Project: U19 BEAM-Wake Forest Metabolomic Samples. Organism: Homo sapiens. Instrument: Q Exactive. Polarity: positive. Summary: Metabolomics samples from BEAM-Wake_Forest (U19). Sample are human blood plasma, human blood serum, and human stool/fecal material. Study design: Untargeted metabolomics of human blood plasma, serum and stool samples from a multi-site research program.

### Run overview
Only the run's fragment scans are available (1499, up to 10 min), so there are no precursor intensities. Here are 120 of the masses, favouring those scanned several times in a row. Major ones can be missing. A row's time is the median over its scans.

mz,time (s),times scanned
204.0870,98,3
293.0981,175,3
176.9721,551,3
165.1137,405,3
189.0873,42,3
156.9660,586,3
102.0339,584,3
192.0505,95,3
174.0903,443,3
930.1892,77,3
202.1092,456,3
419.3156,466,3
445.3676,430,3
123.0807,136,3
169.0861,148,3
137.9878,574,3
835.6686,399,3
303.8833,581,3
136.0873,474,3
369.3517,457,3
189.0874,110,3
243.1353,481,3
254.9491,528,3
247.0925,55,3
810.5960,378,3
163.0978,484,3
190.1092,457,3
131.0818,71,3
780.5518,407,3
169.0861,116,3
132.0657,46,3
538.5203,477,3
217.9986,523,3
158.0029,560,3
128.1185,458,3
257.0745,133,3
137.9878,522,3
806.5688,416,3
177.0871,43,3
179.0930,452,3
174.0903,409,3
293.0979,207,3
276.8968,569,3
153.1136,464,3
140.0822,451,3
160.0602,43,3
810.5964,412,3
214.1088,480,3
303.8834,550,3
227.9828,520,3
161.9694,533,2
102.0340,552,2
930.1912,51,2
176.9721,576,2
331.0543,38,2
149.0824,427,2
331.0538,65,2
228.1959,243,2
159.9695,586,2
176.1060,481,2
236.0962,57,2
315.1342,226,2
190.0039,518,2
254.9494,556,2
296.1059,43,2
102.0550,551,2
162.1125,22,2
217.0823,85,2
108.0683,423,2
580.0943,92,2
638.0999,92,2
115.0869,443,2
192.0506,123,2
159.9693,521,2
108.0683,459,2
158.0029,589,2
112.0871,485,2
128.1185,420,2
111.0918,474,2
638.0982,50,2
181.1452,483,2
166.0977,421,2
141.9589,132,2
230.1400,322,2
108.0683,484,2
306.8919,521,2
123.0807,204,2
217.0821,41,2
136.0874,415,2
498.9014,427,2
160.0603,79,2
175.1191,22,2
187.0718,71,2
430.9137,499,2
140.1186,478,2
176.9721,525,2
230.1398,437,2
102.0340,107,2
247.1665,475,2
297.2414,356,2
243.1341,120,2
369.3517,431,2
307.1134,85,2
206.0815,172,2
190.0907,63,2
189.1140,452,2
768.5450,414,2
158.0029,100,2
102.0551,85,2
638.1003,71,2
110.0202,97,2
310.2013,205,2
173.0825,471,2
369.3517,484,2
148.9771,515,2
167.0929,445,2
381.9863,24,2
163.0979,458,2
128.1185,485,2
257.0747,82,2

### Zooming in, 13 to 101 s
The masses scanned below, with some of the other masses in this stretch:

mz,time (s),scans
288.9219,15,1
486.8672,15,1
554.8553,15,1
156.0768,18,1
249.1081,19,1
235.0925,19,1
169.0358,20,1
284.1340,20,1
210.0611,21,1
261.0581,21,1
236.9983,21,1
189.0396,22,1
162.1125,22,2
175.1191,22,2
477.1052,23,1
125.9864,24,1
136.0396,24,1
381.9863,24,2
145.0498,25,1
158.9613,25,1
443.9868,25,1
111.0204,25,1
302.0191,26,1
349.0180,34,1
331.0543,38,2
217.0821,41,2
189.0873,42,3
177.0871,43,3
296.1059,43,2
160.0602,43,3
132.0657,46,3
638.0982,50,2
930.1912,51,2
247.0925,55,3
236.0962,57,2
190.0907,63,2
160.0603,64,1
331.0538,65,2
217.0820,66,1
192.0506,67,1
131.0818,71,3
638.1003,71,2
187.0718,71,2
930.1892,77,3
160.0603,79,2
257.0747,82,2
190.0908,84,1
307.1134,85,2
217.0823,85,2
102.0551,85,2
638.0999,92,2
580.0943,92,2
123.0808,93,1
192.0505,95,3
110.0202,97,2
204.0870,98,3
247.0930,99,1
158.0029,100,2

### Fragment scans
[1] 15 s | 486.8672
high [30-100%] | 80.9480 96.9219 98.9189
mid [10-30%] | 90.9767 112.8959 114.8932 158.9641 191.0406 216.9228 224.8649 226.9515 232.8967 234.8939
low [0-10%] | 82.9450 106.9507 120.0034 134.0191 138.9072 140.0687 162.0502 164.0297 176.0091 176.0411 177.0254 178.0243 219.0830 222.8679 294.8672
Reads as inorganic or metal-containing ion. Estimated probability 0.80.

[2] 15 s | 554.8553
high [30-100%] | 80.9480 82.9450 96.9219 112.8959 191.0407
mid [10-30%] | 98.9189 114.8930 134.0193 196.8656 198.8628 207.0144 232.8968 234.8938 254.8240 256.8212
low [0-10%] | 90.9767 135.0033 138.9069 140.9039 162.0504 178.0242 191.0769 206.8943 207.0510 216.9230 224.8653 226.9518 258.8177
Reads as inorganic or metal-containing ion. Estimated probability 0.65.

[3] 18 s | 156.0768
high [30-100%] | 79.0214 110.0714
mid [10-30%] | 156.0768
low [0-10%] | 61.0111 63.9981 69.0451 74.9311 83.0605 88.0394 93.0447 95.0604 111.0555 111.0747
[M+H]+ of C6H9N3O2, probably histidine, NC(Cc1c[nH]cn1)C(=O)O. Some main peaks are unassigned, so the spectrum may be mixed.

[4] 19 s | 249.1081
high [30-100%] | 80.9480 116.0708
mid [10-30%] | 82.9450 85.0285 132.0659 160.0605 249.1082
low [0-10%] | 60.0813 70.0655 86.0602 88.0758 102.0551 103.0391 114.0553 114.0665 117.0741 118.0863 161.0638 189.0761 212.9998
Tentative composition C8H14N6NaO2+. Another ion of the same compound would help confirm this. Estimated probability 0.68.
Peak assignments:
  m/z 249.1082 C8H14N6NaO2+ precursor
  m/z 160.0605 C5H7N5Na+ loss of C3H7NO2
  m/z 116.0708 C5H10NO2+ loss of C3H4N5Na
  m/z 114.0665 C4H8N3O+ loss of C4H6N3NaO
  m/z 85.0285 C4H5O2+ loss of C4H9N6Na

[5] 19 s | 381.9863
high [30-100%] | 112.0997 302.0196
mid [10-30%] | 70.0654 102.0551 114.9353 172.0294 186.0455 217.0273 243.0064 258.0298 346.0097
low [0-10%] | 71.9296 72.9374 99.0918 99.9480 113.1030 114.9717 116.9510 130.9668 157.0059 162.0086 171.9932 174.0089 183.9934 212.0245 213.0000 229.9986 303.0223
Probably not a sample metabolite as such: iron adduct ion, FeC13H12NO9+. Estimated probability 0.62.

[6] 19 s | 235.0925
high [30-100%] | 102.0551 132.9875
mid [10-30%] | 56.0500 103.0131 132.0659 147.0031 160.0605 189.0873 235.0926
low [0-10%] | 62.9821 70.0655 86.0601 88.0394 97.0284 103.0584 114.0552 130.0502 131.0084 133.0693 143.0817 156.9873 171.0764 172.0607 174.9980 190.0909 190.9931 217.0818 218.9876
Tentatively Ethylenediaminetriacetic acid, O=C(O)CNCCN(CC(=O)O)CC(=O)O (C8H14N2O6, [M+H]+). Estimated probability 0.67. Class: Carboxylic acids and derivatives.
Candidates for C8H14N2O6 [M+H]+, with the chance of each:
  Ethylenediaminetriacetic acid, O=C(O)CNCCN(CC(=O)O)CC(=O)O: 67%
  not listed: 33%
Peak assignments:
  m/z 235.0926 C8H15N2O6+ precursor
  m/z 217.0818 C8H13N2O5+ loss of H2O
  m/z 189.0873 C7H13N2O4+ loss of CH2O2
  m/z 160.0605 C6H10NO4+ loss of C2H5NO2
  m/z 147.0031 C3H3N2O5+ loss of C5H12O
  m/z 132.9875 C2HN2O5+ loss of C6H14O
  m/z 132.0659 C5H10NO3+ loss of C3H5NO3
  m/z 131.0084 C3H3N2O4+ loss of C5H12O2
  m/z 103.0131 C2H3N2O3+ loss of C6H12O3
  m/z 102.0551 C4H8NO2+ loss of C4H7NO4
  m/z 56.0500 C3H6N+ loss of C5H9NO6

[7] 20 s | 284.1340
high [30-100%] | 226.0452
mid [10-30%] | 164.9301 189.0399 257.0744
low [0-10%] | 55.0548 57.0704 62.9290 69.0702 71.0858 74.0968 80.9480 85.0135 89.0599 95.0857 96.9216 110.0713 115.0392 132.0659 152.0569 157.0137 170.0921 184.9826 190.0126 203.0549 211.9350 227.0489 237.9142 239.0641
Tentative composition C10H22NO8+. Another ion of the same compound would help confirm this. Some main peaks are unassigned, so the spectrum may be mixed.

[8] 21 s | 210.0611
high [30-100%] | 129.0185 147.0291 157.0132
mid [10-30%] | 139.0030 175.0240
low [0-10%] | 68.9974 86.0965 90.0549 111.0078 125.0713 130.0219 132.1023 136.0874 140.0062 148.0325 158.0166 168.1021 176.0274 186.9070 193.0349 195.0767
Citric acid, C6H8O7, [M+NH4]+, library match (level 2). SMILES O=C(O)CC(O)(CC(=O)O)C(=O)O. Belongs to Organic acids and derivatives > Carboxylic acids and derivatives.
Peak assignments:
  m/z 193.0349 C6H9O7+ loss of NH3
  m/z 175.0240 C6H7O6+ loss of H2O + NH3
  m/z 157.0132 C6H5O5+ loss of 2 H2O + NH3
  m/z 147.0291 C5H7O5+ loss of CH5NO2
  m/z 129.0185 C5H5O4+
  m/z 111.0078 C5H3O3+
  m/z 68.9974 C3HO2+

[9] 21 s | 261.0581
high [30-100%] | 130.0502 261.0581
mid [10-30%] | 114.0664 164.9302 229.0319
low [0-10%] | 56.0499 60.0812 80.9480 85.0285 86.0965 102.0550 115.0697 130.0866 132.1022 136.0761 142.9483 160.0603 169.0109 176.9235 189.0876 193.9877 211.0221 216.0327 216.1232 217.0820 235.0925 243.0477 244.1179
Losses from the precursor: H2O to 243.0477, CH4O to 229.0319. Fragments with one fitting formula: 130.0502 C5H8NO3+, 114.0664 C4H8N3O+, 102.0550 C4H8NO2+, 85.0285 C4H5O2+.

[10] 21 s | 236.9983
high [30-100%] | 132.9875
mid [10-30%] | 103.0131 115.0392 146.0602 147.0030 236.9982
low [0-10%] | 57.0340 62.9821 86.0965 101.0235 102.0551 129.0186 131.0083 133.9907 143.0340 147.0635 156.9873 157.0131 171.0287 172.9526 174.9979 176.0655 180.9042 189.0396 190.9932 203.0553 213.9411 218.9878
Elutes with scan 8, and the two masses fit one molecule, C6H8O7, as [M+NH4]+ there and [M+2Na-H]+ here. Without that clue: Reads as inorganic or metal-containing ion. Estimated probability 0.80.

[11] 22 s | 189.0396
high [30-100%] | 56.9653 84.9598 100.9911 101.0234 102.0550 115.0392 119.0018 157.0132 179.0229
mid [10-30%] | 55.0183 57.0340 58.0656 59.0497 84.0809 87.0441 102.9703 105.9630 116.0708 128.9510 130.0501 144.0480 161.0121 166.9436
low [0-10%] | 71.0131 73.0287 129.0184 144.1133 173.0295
Losses from the precursor: CH4O to 157.0132, C2H2O3 to 115.0392. Fragments with one fitting formula: 157.0132 C6H5O5+, 129.0184 C5H5O4+, 115.0392 C5H7O3+, 101.0234 C4H5O3+, 87.0441 C4H7O2+, 73.0287 C3H5O2+, 71.0131 C3H3O2+, 59.0497 C3H7O+, 57.0340 C3H5O+, 55.0183 C3H3O+.

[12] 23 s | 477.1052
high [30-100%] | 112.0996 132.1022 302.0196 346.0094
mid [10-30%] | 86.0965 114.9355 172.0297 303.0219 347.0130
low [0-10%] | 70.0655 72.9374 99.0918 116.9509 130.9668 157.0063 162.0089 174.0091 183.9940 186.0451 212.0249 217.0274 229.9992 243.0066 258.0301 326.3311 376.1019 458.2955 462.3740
Fragments with one fitting formula: 132.1022 C6H14NO2+, 86.0965 C5H12N+, 70.0655 C4H8N+.

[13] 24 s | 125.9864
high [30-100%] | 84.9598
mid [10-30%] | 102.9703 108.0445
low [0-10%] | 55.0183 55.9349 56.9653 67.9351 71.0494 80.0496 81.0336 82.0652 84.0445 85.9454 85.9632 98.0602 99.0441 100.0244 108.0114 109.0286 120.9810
Probably not a sample metabolite as such: calcium adduct ion, CaC3H4NO2+. Estimated probability 0.65.

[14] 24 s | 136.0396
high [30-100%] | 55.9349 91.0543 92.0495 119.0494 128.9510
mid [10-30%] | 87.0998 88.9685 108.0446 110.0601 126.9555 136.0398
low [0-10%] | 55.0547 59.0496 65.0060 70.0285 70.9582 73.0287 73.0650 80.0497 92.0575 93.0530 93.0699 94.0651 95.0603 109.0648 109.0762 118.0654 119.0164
Tentative composition C7H6NO2+. A better scan would help confirm this. Some main peaks are unassigned, so the spectrum may be mixed.

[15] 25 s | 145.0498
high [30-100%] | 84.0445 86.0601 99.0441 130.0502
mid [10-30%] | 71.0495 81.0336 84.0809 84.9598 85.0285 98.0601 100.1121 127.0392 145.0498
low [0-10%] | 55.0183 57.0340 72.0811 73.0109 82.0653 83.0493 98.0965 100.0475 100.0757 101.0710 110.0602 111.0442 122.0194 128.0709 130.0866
Losses from the precursor: H2O to 127.0392, CH2O2 to 99.0441, CH2O2 + H2O to 81.0336, C2H2O3 to 71.0495. Fragments with one fitting formula: 127.0392 C6H7O3+, 99.0441 C5H7O2+, 85.0285 C4H5O2+, 84.0445 C4H6NO+, 81.0336 C5H5O+, 71.0495 C4H7O+.

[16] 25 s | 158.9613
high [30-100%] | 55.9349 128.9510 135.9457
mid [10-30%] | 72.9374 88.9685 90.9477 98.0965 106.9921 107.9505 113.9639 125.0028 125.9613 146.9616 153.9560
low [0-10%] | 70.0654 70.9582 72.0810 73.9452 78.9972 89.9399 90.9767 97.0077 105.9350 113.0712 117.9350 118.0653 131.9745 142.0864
Reads as salt cluster ion. Estimated probability 0.80.

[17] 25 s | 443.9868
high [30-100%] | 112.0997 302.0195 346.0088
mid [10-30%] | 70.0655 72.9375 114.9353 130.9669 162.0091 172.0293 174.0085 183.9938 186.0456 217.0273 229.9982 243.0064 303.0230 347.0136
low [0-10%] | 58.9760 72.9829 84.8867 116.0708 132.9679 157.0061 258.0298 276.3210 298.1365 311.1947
Fragments with one fitting formula: 116.0708 C5H10NO2+, 70.0655 C4H8N+.

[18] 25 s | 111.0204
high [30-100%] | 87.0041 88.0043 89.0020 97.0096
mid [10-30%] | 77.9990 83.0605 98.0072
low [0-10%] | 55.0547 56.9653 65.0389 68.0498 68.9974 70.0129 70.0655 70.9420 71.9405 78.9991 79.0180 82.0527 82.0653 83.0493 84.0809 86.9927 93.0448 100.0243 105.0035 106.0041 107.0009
No annotation.

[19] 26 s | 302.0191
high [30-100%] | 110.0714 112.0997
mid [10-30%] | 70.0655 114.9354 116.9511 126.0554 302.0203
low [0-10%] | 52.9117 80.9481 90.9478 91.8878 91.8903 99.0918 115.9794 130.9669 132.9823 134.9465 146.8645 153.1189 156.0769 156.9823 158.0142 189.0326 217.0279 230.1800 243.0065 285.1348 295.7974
Fragments with one fitting formula: 126.0554 C6H8NO2+, 110.0714 C5H8N3+, 99.0918 C5H11N2+, 70.0655 C4H8N+.

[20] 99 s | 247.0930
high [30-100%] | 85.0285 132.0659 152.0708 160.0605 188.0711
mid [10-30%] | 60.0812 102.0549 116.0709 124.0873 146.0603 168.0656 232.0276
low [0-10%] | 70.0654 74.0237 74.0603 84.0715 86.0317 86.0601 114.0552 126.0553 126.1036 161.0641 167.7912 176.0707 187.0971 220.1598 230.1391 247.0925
Tentative composition C9H15N2O6+. A better scan would help confirm this. Estimated probability 0.78.
Candidates, with the chance of each:
  O=C(O)CN(CO)CCN(CC(=O)O)CC(=O)O as [M+H-H2O]+: 12%
  C=[N+](CCN(CC(=O)O)CC(=O)O)CC(=O)O as [M]+: 5%
  not listed: 83%
Peak assignments:
  m/z 247.0925 C9H15N2O6+ precursor
  m/z 168.0656 C8H10NO3+ loss of CH5NO3
  m/z 160.0605 C6H10NO4+ loss of C3H5NO2
  m/z 152.0708 C8H10NO2+ loss of CH5NO4
  m/z 132.0659 C5H10NO3+ loss of C4H5NO3
  m/z 126.0553 C6H8NO2+ loss of C3H7NO4
  m/z 116.0709 C5H10NO2+ loss of C4H5NO4
  m/z 114.0552 C5H8NO2+ loss of C4H7NO4
  m/z 102.0549 C4H8NO2+ loss of C5H7NO4
  m/z 86.0601 C4H8NO+ loss of C5H7NO5
  m/z 85.0285 C4H5O2+ loss of C5H10N2O4
  m/z 74.0603 C3H8NO+ loss of C6H7NO5
  m/z 74.0237 C2H4NO2+ loss of C7H11NO4
  m/z 60.0812 C3H10N+ loss of C6H5NO6

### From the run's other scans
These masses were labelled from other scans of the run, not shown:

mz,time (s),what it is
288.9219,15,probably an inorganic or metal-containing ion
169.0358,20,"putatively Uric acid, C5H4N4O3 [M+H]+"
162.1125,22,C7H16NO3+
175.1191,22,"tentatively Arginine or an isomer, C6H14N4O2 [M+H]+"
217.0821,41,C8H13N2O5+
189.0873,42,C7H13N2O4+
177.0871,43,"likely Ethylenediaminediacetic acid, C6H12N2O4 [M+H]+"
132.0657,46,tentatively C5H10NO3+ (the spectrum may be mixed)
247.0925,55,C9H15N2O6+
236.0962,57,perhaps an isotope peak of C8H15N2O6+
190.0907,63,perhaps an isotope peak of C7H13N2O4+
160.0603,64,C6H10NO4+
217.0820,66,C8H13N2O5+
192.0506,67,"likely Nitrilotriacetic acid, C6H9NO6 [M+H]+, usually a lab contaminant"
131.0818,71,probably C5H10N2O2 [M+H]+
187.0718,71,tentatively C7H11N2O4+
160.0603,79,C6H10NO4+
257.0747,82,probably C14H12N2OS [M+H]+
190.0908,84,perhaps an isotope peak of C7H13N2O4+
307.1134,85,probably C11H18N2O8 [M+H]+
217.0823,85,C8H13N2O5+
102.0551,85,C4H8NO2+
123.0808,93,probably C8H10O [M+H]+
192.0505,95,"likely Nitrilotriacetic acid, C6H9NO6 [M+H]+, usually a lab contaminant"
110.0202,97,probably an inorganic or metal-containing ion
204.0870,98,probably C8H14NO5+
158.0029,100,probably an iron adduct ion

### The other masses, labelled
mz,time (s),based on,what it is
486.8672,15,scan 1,probably an inorganic or metal-containing ion
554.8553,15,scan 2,probably an inorganic or metal-containing ion
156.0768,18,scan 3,"likely histidine, C6H9N3O2 [M+H]+ (the spectrum may be mixed)"
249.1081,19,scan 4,tentatively C8H14N6NaO2+
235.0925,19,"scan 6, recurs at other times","tentatively Ethylenediaminetriacetic acid, C8H14N2O6 [M+H]+ (perhaps background, or a peak's tail)"
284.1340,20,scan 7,tentatively C10H22NO8+ (the spectrum may be mixed)
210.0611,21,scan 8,"putatively Citric acid, C6H8O7 [M+NH4]+"
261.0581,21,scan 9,unlabelled
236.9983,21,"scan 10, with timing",probably [M+2Na-H]+ of the molecule that gives 210.0611 (putatively Citric acid)
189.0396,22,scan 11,unlabelled
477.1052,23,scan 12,unlabelled
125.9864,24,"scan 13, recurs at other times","probably a calcium adduct ion (perhaps background, or a peak's tail)"
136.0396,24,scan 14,tentatively C7H6NO2+ (the spectrum may be mixed)
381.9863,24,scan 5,probably an iron adduct ion
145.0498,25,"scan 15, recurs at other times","unlabelled (perhaps background, or a peak's tail)"
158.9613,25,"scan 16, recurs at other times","probably a salt cluster ion (perhaps background, or a peak's tail)"
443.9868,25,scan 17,unlabelled
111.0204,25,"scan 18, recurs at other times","unlabelled (perhaps background, or a peak's tail)"
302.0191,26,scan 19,unlabelled
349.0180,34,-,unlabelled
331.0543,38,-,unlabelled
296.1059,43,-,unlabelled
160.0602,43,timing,probably [M+H-NH3]+ of the molecule that gives 177.0871 (likely Ethylenediaminediacetic acid)
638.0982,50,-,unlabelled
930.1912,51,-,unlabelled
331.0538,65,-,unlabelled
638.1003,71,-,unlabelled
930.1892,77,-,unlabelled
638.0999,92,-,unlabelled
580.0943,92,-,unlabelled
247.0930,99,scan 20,tentatively C9H15N2O6+

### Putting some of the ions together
- At 21 s, 2 masses probably come from one molecule, putatively Citric acid (C6H8O7): 210.0611 [M+NH4]+ and 236.9983 [M+2Na-H]+.
- At 43 s, 2 masses probably come from one molecule, likely Ethylenediaminediacetic acid (C6H12N2O4): 177.0871 [M+H]+ and 160.0602 [M+H-NH3]+.